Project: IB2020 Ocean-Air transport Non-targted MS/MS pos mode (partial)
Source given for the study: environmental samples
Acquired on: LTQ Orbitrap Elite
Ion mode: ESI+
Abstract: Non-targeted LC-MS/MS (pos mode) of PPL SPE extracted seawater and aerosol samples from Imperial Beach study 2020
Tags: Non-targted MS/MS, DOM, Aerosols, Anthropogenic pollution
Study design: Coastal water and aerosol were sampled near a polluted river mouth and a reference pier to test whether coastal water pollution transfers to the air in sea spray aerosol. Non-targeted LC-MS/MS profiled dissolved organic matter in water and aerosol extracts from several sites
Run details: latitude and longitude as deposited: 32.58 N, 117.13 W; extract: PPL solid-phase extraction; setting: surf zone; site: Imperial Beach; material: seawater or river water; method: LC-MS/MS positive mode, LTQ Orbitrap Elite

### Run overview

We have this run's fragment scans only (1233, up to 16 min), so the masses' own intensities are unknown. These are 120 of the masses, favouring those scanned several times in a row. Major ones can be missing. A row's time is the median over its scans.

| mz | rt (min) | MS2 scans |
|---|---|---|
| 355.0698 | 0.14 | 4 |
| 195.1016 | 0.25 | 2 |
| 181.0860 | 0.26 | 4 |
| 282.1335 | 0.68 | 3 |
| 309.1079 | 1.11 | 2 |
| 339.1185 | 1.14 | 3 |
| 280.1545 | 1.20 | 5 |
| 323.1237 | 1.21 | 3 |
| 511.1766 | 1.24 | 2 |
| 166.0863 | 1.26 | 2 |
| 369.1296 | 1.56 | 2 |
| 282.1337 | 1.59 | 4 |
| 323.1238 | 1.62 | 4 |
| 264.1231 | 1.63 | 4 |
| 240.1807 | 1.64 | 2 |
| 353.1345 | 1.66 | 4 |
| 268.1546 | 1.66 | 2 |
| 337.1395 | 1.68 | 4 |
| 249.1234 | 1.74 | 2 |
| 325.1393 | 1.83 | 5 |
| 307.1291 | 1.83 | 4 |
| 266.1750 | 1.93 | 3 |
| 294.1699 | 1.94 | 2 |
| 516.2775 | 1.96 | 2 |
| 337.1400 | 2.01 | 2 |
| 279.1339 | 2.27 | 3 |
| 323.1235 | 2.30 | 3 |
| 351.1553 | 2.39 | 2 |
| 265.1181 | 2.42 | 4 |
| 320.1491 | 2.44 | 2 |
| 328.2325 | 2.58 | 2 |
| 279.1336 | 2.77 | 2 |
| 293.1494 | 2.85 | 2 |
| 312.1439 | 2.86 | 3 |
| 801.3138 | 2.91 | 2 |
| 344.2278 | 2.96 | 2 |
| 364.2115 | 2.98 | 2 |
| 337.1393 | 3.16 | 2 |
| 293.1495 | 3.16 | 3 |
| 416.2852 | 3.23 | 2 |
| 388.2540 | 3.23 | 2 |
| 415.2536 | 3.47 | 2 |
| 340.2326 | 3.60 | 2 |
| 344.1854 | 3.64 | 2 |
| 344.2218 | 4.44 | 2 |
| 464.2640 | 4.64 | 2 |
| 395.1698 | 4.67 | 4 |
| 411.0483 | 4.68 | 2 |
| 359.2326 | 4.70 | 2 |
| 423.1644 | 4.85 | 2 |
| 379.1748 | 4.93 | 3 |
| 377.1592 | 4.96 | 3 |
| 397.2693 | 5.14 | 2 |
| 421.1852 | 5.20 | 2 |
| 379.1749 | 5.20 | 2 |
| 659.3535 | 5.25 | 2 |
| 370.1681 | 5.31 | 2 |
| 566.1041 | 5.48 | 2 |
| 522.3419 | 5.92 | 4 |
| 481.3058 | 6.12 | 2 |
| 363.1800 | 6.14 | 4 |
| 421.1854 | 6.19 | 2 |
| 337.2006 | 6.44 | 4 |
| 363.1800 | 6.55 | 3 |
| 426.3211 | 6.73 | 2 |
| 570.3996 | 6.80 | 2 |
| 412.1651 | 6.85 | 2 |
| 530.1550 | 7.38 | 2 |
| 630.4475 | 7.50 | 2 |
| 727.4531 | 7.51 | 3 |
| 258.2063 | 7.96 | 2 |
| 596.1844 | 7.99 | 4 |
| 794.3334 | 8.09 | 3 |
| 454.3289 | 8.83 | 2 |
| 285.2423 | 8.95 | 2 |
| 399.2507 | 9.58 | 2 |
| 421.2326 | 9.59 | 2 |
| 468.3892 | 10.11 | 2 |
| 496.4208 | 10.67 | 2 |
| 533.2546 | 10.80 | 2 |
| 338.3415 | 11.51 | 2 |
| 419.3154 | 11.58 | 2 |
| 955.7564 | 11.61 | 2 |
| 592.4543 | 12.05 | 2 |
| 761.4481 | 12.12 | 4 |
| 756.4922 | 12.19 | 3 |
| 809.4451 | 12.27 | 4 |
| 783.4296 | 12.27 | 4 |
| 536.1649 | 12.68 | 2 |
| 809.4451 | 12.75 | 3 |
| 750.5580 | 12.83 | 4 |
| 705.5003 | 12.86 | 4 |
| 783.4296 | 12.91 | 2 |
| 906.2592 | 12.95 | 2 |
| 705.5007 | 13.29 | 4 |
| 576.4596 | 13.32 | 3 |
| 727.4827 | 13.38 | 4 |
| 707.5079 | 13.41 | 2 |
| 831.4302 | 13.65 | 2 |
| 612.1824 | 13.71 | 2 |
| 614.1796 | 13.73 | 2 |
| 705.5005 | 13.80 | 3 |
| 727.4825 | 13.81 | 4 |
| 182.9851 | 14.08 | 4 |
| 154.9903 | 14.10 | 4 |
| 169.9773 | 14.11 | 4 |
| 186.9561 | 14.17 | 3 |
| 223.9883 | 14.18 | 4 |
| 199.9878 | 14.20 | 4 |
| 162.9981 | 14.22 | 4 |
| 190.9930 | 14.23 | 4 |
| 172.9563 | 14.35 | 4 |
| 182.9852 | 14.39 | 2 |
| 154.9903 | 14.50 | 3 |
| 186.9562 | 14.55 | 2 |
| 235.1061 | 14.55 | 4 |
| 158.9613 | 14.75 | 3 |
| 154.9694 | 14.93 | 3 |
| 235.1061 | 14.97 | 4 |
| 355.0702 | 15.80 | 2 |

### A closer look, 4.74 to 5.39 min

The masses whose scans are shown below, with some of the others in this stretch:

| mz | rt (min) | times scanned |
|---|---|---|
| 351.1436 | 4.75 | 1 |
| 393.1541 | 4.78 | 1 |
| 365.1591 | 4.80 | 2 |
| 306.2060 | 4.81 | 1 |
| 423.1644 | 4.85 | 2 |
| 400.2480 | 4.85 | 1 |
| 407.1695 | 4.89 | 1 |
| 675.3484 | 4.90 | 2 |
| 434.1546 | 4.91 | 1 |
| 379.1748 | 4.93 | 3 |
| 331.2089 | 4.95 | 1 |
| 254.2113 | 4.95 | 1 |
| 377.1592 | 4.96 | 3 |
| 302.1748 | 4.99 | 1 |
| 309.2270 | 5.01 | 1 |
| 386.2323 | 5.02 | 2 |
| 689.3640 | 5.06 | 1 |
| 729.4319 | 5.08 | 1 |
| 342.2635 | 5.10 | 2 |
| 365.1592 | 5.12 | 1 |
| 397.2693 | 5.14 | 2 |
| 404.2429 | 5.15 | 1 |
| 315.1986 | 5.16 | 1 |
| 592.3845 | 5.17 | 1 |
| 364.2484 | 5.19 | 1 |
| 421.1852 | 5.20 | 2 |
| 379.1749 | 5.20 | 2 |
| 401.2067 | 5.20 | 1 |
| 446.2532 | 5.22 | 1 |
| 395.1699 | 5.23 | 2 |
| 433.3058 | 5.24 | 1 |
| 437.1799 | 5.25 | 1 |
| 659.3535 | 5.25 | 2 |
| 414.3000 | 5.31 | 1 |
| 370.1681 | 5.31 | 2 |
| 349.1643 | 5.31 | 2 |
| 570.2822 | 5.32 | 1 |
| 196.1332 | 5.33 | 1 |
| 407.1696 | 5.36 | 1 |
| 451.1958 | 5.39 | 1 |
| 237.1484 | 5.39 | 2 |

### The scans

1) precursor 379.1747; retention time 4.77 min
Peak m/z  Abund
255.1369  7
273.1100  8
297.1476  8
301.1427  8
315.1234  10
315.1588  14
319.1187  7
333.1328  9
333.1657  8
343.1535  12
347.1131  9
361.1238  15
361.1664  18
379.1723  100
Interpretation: Ion formula C20H27O7+; adduct and structure open. A better scan would help confirm this.

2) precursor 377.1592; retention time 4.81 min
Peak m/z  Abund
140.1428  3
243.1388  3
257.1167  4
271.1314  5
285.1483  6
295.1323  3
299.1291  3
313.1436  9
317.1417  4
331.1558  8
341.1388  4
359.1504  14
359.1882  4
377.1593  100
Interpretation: Ion formula C20H25O7+; adduct and structure open. A better scan would help confirm this.

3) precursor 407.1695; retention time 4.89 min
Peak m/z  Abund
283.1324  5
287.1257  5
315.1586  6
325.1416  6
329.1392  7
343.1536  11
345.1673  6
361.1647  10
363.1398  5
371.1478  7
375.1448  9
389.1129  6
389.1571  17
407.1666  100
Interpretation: Likely formula C21H26O8 ([M+H]+, ion C21H27O8+). Estimated probability 0.78.
Fragment ions: 407.1666 = precursor; 389.1571 = C21H25O7+; 371.1478 = C21H23O6+; 345.1673 = C20H25O5+; 343.1536 = C20H23O5+; 325.1416 = C20H21O4+; 315.1586 = C19H23O4+; 283.1324 = C18H19O3+

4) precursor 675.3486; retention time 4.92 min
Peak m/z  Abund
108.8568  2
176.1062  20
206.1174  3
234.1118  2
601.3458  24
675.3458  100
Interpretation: Precursor loses C2H2O3 to 601.3458. Tentative formulas, best first: C35H51N2O11+ 0.20. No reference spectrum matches.

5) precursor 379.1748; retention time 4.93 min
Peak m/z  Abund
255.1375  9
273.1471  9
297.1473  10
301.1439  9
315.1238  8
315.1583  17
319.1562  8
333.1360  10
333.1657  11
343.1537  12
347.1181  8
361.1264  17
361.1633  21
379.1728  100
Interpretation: Likely formula C20H26O7 ([M+H]+, ion C20H27O7+). A better scan would help confirm this. Estimated probability 0.87.
Fragment ions: 379.1728 = precursor; 361.1633 = C20H25O6+; 343.1537 = C20H23O5+; 315.1583 = C19H23O4+; 297.1473 = C19H21O3+; 273.1471 = C17H21O3+; 255.1375 = C17H19O2+

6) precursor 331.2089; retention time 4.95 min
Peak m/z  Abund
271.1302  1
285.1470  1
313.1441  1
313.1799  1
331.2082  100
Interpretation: Ion formula C15H32NaO6+; adduct and structure open. This ion alone may not settle the call.

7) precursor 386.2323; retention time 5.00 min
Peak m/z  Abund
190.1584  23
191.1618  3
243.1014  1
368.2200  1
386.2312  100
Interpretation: Tentative composition C23H32NO4+. Estimated probability 0.52.
Fragment ions: 386.2312 = precursor; 368.2200 = C23H30NO3+; 190.1584 = C13H20N+

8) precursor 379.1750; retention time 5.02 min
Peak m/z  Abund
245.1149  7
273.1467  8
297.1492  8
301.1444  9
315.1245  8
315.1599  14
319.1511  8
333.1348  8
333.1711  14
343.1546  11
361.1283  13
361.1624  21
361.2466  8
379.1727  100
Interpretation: Ion formula C20H27O7+; adduct and structure open. A better scan would help confirm this.

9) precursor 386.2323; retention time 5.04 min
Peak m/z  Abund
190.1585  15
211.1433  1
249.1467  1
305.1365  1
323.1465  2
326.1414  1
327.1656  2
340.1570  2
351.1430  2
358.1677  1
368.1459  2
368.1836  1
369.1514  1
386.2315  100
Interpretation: Tentative composition C23H32NO4+. Estimated probability 0.53.
Fragment ions: 386.2315 = precursor; 249.1467 = C15H21O3+; 190.1585 = C13H20N+

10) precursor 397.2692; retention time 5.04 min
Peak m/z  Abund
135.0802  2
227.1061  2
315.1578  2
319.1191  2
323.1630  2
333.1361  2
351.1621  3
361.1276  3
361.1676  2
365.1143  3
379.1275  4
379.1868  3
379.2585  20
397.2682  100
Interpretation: Tentative composition C21H37N2O5+. A better scan would help confirm this.

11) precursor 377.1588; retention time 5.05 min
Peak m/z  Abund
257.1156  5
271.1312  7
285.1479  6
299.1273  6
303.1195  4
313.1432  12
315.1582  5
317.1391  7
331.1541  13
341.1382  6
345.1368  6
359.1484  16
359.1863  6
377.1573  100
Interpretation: Likely formula C20H24O7 ([M+H]+, ion C20H25O7+). Estimated probability 0.78.
Fragment ions: 377.1573 = precursor; 359.1484 = C20H23O6+; 315.1582 = C19H23O4+; 313.1432 = C19H21O4+; 299.1273 = C18H19O4+; 285.1479 = C18H21O3+; 271.1312 = C17H19O3+; 257.1156 = C16H17O3+

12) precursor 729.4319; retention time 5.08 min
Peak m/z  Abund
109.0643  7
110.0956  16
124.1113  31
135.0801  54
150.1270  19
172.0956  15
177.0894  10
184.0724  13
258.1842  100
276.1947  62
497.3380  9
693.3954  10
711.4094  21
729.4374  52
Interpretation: Small ions: 150.1270 C10H16N+, 135.0801 C9H11O+, 124.1113 C8H14N+, 110.0956 C7H12N+, 109.0643 C7H9O+. No formula scored well. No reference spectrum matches.

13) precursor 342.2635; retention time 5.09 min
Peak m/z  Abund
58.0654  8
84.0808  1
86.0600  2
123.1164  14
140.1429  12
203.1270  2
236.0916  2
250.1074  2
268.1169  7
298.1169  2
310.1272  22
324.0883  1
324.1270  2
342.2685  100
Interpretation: Small ions: 140.1429 C9H18N+, 123.1164 C9H15+, 86.0600 C4H8NO+, 84.0808 C5H10N+, 58.0654 C3H8N+. No formula scored well. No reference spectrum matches.

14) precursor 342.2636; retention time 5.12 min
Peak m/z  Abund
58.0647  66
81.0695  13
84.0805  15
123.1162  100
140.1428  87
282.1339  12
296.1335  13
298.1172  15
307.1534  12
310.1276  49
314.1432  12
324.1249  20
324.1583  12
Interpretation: Tentative formulas, best first: C19H36NO4+ 0.62. If C19H36NO4+: peaks explained: 140.1428 C9H18N+, 123.1162 C9H15+, 84.0805 C5H10N+, 81.0695 C6H9+, 58.0647 C3H8N+. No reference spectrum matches.

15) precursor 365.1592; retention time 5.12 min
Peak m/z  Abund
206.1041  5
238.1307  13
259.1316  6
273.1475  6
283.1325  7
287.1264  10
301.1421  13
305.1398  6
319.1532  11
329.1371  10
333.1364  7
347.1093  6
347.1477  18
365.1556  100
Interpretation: Precursor loses H2O to 347.1477, 2 H2O to 329.1371, CH2O2 to 319.1532, CH2O2 + H2O to 301.1421. No formula scored well. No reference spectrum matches.

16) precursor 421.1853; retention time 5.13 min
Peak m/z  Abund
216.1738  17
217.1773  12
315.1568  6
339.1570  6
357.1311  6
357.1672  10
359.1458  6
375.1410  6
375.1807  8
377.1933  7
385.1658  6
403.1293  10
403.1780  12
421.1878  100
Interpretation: Precursor loses CO2 to 377.1933, C2H6O to 375.1410, CH2O2 + H2O to 357.1672. No formula scored well. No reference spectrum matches.

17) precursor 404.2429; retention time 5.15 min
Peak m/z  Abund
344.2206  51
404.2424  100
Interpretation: Ion formula C23H34NO5+; adduct and structure open. A better scan would help confirm this. Estimated probability 0.97.
Fragment ions: 404.2424 = precursor; 344.2206 = C21H30NO3+

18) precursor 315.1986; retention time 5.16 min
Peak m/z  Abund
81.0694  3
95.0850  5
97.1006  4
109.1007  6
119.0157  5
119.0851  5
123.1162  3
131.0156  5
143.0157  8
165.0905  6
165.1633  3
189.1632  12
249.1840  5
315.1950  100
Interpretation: Tentative formulas, best first: C17H31O3S+ 0.68. If C17H31O3S+: fragments: 249.1840 C16H25O2+, 189.1632 C14H21+, 165.1633 C12H21+, 165.0905 C10H13O2+, 143.0157 C6H7O2S+, 131.0156 C5H7O2S+, 123.1162 C9H15+, 119.0851 C9H11+, 119.0157 C4H7O2S+, 109.1007 C8H13+, 97.1006 C7H13+, 95.0850 C7H11+, 81.0694 C6H9+. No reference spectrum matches.

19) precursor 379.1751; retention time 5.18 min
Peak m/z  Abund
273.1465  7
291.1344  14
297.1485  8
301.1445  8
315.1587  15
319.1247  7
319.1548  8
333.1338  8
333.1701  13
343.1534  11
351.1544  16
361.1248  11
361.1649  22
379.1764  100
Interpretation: Precursor loses 2 H2O to 343.1534, CH2O2 + H2O to 315.1587. No formula scored well. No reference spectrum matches.

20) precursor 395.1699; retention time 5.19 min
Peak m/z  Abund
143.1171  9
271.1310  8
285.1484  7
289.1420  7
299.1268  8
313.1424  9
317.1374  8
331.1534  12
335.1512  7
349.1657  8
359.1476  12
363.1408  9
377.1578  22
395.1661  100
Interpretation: Precursor loses H2O to 377.1578, 2 H2O to 359.1476, CH2O2 + H2O to 331.1534. Tentative formulas, best first: C20H27O8+ 0.89. The first would be C20H26O8 as [M+H]+. If C20H27O8+: assigned product ions: 377.1578 C20H25O7+, 359.1476 C20H23O6+, 331.1534 C19H23O5+, 317.1374 C18H21O5+, 313.1424 C19H21O4+, 299.1268 C18H19O4+, 289.1420 C17H21O4+, 285.1484 C18H21O3+, 271.1310 C17H19O3+. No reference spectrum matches.

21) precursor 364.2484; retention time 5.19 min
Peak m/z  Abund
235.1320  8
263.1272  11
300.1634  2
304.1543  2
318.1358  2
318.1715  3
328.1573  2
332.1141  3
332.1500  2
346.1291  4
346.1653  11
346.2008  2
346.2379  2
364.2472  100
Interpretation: Tentative composition C21H34NO4+.

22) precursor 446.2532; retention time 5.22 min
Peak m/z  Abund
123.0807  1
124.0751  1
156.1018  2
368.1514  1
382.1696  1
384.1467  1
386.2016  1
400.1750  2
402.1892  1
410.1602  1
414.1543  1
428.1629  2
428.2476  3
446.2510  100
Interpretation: Tentative composition C25H36NO6+. A better scan would help confirm this.

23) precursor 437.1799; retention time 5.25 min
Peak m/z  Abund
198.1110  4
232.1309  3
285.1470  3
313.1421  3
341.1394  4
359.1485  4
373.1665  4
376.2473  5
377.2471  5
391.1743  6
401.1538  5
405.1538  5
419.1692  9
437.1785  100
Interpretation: Likely formula C22H28O9 ([M+H]+, ion C22H29O9+). Estimated probability 0.79.
Fragment ions: 437.1785 = precursor; 419.1692 = C22H27O8+; 405.1538 = C21H25O8+; 391.1743 = C21H27O7+; 359.1485 = C20H23O6+; 313.1421 = C19H21O4+; 285.1470 = C18H21O3+

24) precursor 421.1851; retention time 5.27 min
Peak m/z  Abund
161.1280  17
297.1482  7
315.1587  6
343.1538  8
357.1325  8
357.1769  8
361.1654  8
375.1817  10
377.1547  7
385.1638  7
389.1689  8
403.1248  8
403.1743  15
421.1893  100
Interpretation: Precursor loses H2O to 403.1743, 2 H2O to 385.1638. Small ions: 161.1280 C7H17N2O2+. No formula scored well. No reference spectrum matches.

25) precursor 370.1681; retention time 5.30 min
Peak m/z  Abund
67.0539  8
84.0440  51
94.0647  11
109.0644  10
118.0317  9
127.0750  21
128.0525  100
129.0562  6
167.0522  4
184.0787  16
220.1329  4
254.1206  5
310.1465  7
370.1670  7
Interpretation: Likely formula C18H27NO5S ([M+H]+, ion C18H28NO5S+). Estimated probability 0.84.
Fragment ions: 370.1670 = precursor; 310.1465 = C16H24NO3S+; 254.1206 = C13H20NO2S+; 220.1329 = C13H18NO2+; 184.0787 = C9H14NOS+; 167.0522 = C9H11OS+; 128.0525 = C6H10NS+; 127.0750 = C7H11O2+; 118.0317 = C4H8NOS+; 109.0644 = C7H9O+; 94.0647 = C6H8N+; 84.0440 = C4H6NO+; 67.0539 = C5H7+

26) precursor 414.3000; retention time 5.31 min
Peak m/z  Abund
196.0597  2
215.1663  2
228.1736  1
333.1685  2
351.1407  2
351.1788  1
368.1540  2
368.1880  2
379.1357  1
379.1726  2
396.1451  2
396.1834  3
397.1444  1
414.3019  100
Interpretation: No formula scored well. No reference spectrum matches.

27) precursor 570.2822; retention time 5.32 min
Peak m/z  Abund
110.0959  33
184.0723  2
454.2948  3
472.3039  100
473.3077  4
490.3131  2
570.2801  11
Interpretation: Precursor loses H3PO4 to 472.3039. Tentative formulas, best first: C28H45NO9P+ 0.62. The first would be C28H44NO9P as [M+H]+. If C28H45NO9P+: assigned ions: 472.3039 C28H42NO5+, 110.0959 C7H12N+. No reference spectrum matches.

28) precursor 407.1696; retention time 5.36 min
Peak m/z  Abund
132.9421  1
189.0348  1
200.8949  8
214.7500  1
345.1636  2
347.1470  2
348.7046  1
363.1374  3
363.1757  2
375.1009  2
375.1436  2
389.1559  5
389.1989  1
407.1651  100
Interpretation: Precursor loses C2H4O2 to 347.1470. No formula scored well. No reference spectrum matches.

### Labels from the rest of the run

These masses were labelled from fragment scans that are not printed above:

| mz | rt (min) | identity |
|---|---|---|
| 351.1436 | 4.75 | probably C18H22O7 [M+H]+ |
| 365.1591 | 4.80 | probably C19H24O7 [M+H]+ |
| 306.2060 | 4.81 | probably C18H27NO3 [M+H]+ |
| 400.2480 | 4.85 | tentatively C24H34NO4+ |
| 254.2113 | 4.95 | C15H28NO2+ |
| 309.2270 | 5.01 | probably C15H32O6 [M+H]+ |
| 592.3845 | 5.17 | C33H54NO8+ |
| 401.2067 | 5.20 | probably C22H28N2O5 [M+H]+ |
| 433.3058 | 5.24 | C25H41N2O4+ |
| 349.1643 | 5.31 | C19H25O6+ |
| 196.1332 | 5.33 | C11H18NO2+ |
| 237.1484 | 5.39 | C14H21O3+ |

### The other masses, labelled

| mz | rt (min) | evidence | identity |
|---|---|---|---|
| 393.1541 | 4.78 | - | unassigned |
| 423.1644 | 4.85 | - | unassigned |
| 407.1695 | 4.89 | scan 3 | probably C21H26O8 [M+H]+ |
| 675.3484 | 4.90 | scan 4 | unassigned |
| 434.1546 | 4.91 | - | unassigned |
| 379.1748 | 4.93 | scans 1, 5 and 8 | probably C20H26O7 [M+H]+ |
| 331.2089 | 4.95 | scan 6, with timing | probably [M+Na]+ of the molecule that gives 309.2270 (C15H32O6) |
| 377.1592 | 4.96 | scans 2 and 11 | probably C20H24O7 [M+H]+ |
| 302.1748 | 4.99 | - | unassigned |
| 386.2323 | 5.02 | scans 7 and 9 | tentatively C23H32NO4+ |
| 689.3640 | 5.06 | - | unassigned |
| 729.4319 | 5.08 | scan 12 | unassigned |
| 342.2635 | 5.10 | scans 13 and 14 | unassigned |
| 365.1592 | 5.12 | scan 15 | unassigned |
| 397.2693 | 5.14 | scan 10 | tentatively C21H37N2O5+ |
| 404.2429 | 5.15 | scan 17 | probably C23H34NO5+ |
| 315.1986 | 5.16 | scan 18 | unassigned |
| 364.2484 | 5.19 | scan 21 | tentatively C21H34NO4+ |
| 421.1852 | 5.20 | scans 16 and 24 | unassigned |
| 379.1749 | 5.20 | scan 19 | unassigned |
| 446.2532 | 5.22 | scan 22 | tentatively C25H36NO6+ |
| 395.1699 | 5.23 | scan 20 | unassigned |
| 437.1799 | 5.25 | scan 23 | probably C22H28O9 [M+H]+ |
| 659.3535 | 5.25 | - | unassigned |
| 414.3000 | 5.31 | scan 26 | unassigned |
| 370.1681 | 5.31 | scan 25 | probably C18H27NO5S [M+H]+ |
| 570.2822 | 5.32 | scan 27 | unassigned |
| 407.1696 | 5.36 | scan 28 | unassigned |
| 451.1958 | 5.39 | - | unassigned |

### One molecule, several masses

- At 5.01 min, 2 masses probably come from one molecule, C15H32O6: 309.2270 [M+H]+ and 331.2089 [M+Na]+.